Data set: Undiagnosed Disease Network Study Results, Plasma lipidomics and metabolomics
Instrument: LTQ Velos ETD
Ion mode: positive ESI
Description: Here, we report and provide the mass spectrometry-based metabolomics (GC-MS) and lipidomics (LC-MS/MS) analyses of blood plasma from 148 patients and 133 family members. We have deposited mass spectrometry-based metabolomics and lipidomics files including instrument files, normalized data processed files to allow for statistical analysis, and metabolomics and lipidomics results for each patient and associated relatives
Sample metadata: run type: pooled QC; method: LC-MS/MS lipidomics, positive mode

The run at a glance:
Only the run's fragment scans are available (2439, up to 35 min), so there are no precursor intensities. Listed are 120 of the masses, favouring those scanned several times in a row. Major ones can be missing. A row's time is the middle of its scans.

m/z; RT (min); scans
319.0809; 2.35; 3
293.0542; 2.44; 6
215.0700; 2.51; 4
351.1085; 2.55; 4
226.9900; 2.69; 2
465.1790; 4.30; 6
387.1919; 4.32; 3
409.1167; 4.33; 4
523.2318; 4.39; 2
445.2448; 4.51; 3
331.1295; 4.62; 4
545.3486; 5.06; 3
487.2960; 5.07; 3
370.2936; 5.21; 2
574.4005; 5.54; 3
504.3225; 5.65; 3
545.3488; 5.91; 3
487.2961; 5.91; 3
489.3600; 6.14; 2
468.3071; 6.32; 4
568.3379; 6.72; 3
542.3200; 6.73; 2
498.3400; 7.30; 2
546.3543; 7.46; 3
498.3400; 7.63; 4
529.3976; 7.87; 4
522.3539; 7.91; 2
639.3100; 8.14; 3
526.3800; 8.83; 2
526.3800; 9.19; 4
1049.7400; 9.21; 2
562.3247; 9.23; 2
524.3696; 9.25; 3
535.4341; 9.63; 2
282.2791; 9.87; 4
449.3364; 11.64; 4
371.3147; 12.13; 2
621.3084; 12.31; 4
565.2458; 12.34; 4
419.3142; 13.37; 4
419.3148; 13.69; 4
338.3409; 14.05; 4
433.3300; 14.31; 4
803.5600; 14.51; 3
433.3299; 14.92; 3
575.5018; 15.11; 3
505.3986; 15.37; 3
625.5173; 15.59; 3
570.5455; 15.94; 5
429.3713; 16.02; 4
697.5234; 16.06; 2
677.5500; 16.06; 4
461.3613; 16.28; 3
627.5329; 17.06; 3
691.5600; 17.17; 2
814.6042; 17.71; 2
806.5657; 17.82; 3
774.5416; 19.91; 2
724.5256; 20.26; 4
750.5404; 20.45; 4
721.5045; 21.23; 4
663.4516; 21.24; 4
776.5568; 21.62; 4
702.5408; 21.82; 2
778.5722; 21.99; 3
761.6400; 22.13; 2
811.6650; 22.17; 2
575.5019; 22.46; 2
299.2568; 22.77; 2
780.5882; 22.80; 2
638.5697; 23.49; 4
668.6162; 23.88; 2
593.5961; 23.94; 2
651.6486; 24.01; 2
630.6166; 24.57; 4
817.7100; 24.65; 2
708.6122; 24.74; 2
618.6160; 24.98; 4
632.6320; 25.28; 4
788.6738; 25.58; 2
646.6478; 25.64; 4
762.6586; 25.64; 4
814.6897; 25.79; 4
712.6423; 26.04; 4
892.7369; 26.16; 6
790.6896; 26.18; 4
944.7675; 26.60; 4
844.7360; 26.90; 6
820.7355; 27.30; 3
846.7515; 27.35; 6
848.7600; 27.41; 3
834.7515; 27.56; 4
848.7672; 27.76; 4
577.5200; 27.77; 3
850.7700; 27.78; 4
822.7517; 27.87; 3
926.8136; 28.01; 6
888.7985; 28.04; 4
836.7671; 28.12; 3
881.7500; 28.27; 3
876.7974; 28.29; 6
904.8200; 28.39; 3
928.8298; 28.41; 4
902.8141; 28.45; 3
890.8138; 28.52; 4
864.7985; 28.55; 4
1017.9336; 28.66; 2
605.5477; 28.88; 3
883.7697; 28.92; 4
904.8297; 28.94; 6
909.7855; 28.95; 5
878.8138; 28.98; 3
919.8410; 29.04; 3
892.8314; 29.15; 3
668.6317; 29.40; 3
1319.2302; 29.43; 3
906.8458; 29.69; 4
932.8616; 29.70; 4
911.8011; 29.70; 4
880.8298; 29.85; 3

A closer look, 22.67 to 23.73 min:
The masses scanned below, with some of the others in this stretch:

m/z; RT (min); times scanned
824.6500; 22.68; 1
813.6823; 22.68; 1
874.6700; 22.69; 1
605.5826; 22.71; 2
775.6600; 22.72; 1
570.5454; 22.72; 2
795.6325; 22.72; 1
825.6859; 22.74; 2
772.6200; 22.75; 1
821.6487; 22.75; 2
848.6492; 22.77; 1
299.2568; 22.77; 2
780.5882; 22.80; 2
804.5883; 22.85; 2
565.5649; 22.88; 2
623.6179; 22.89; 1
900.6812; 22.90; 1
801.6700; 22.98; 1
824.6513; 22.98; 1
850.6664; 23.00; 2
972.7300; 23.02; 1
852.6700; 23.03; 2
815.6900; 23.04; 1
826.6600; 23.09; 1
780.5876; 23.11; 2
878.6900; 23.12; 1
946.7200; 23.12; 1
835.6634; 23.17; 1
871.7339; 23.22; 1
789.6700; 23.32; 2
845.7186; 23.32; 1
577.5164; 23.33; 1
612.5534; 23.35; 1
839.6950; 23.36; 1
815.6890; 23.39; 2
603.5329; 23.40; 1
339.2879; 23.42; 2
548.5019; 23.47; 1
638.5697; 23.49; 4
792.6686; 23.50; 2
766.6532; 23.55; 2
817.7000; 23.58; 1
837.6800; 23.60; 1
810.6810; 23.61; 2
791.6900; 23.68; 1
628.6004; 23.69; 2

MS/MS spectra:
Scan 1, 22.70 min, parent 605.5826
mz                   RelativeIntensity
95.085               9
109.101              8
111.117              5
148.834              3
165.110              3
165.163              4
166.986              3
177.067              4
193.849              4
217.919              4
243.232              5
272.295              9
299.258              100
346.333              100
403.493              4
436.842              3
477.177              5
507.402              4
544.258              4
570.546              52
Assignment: Reads as inorganic or metal-containing ion. A better scan would help confirm this.

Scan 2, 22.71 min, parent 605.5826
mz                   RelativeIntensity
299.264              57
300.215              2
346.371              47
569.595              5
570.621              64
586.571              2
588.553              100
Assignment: Reads as inorganic or metal-containing ion.

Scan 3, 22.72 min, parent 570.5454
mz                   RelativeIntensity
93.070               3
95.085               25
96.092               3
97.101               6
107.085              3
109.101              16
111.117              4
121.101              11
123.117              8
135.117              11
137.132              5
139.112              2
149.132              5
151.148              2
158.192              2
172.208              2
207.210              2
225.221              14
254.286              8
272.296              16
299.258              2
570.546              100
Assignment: By mass alone: 135.117 C10H15+, 123.117 C9H15+, 121.101 C9H13+, 109.101 C8H13+, 95.085 C7H11+.

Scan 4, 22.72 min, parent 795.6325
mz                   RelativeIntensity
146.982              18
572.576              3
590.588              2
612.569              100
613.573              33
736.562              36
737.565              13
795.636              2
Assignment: Fragments: 736.562 C41H80NNaO6P+, 146.982 C2H5NaO4P+. C44H89N2NaO6P+; most likely C44H89N2O6P as [M+Na]+. No structure assigned.

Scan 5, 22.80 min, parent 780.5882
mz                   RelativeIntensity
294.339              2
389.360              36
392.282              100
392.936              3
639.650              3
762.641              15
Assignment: Ion formula probably C45H83NO7P+. Class: Glycerophospholipids. A better scan would help confirm this.

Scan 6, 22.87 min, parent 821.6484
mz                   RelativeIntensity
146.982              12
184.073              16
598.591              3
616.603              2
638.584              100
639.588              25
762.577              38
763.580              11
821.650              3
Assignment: Fragment formulas: 762.577 C43H82NNaO6P+, 146.982 C2H5NaO4P+. C46H91N2NaO6P+; most likely C46H91N2O6P as [M+Na]+. No structure assigned.

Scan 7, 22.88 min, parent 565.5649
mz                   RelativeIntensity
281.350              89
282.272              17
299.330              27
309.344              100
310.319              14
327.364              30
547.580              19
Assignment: The ion is C36H73N2O2+. A better scan would help confirm this. Much of the strong signal is not assigned to this ion.

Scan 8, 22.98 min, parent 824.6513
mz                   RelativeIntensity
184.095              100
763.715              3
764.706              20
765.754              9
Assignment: Ion formula probably C48H91NO7P+. A better scan would help confirm this.

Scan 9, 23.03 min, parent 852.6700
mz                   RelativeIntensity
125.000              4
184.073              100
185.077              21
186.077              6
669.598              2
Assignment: Probably PC O-42:5, C50H92NO7P, as [M+H]+. What was isolated is the M+2 isotope of that ion.

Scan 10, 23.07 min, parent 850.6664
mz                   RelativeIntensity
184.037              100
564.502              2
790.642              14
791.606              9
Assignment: Tentatively the lipid PC O-42:5 (C50H92NO7P, [M+H]+). A better scan would help confirm this.

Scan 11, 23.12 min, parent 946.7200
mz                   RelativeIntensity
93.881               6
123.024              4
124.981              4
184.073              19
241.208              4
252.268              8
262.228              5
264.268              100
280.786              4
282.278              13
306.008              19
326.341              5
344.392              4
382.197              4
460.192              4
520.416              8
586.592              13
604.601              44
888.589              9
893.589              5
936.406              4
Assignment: Peaks explained: 604.601 C40H78NO2+, 264.268 C18H34N+. C52H100NO13+; most likely C52H99NO13 as [M+H]+. No structure assigned. Class: Sphingolipids.

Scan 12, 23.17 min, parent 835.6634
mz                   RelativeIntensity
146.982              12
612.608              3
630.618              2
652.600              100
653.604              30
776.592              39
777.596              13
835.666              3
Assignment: Assigned product ions: 776.592 C44H84NNaO6P+, 146.982 C2H5NaO4P+. C47H93N2NaO6P+; most likely C47H93N2O6P as [M+Na]+. No structure assigned.

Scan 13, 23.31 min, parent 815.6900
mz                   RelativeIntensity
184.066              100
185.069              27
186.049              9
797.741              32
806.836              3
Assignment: Ion formula probably C47H94N2O6P+. What was isolated is the M+2 isotope of that ion.

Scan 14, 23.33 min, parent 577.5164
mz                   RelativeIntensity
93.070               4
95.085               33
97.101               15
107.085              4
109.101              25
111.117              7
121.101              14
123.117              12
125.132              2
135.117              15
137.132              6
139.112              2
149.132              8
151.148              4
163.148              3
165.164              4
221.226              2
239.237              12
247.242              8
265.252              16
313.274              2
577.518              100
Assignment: Fragments: 265.252 C18H33O+, 109.101 C8H13+, 97.101 C7H13+, 95.085 C7H11+. The ion is C37H69O4+.

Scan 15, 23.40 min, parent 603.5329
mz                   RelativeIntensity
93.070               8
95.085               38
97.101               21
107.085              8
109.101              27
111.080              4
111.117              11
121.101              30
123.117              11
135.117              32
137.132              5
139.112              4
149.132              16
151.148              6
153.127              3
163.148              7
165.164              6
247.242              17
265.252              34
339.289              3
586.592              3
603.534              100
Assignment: Fragment formulas: 265.252 C18H33O+, 135.117 C10H15+, 121.101 C9H13+, 109.101 C8H13+, 97.101 C7H13+, 95.085 C7H11+. The ion is C39H71O4+.

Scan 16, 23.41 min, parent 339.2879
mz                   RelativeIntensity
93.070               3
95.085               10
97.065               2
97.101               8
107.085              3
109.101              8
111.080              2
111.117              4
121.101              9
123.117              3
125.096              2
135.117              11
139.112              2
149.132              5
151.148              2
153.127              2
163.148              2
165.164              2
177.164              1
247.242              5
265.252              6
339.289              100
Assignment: Assigned ions: 135.117 C10H15+, 121.101 C9H13+, 95.085 C7H11+. The ion is C21H39O3+.

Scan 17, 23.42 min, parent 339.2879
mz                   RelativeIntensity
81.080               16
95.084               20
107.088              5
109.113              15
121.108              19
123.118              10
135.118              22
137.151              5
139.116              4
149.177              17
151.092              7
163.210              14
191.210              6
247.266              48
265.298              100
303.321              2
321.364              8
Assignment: The ion is C21H39O3+. A better scan would help confirm this.

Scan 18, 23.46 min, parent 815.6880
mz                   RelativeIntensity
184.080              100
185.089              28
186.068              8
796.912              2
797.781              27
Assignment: Ion formula probably C47H94N2O6P+. What was isolated is the M+2 isotope of that ion.

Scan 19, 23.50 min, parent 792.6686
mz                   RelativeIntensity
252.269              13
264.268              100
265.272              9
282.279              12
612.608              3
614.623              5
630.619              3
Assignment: Fragments: 614.623 C42H80NO+, 282.279 C18H36NO+, 264.268 C18H34N+, 252.269 C17H34N+. Probably HexCer 42:2;O2, C48H91NO8, as [M+H-H2O]+.

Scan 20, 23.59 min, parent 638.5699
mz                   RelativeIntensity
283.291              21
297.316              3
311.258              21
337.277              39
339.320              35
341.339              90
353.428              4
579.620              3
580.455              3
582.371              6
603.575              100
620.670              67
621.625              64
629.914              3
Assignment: Ion formula probably C39H76NO5+.

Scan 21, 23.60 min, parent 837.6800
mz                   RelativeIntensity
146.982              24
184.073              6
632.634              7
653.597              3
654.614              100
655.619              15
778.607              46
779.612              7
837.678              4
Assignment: Peaks explained: 778.607 C44H86NNaO6P+, 654.614 C42H81NNaO2+. C47H95N2NaO6P+; most likely C47H95N2O6P as [M+Na]+. No structure assigned.

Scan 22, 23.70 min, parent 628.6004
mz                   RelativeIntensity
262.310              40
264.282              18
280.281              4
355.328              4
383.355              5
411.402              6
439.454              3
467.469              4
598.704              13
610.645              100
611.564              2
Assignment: The ion is C42H78NO2+. A better scan would help confirm this. Much of the strong signal is not assigned to this ion.

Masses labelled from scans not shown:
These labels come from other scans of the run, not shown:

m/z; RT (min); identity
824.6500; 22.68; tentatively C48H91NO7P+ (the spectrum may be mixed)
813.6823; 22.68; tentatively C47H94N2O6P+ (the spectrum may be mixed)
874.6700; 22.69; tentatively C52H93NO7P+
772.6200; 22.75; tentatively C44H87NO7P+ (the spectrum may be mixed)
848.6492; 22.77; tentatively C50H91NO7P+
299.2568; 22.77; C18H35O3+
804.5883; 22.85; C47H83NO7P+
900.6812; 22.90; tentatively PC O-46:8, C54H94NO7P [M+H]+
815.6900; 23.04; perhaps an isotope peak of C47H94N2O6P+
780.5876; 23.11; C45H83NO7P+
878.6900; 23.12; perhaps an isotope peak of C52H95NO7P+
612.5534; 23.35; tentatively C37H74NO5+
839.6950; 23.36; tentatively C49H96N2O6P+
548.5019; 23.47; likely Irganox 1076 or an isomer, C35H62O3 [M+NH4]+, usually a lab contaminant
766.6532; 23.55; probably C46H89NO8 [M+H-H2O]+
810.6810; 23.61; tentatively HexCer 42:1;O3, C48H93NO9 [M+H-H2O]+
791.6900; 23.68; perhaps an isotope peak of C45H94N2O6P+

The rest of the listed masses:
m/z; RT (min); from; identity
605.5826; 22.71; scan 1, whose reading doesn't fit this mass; no label
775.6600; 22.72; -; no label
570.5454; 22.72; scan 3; no label
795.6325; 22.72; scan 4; probably C44H89N2O6P [M+Na]+
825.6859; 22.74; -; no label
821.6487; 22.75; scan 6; probably C46H91N2O6P [M+Na]+
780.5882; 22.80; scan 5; tentatively C45H83NO7P+
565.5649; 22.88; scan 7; probably C36H73N2O2+ (the spectrum may be mixed)
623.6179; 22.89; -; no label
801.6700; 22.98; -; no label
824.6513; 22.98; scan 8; tentatively C48H91NO7P+
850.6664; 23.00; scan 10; tentatively PC O-42:5, C50H92NO7P [M+H]+
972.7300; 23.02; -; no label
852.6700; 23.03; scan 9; perhaps an isotope peak of C50H93NO7P+
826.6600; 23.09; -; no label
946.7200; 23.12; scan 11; probably C52H99NO13 [M+H]+
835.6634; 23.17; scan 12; probably C47H93N2O6P [M+Na]+
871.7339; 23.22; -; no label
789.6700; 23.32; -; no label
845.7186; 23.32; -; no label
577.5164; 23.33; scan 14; C37H69O4+
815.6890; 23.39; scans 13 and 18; perhaps an isotope peak of C47H94N2O6P+
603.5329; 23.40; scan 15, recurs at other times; C39H71O4+ (perhaps background, or a peak's tail)
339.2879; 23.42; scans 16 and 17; C21H39O3+
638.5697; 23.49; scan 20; tentatively C39H76NO5+
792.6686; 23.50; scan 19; likely HexCer 42:2;O2, C48H91NO8 [M+H-H2O]+
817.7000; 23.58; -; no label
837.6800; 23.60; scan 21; probably C47H95N2O6P [M+Na]+
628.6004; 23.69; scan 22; probably C42H78NO2+ (the spectrum may be mixed)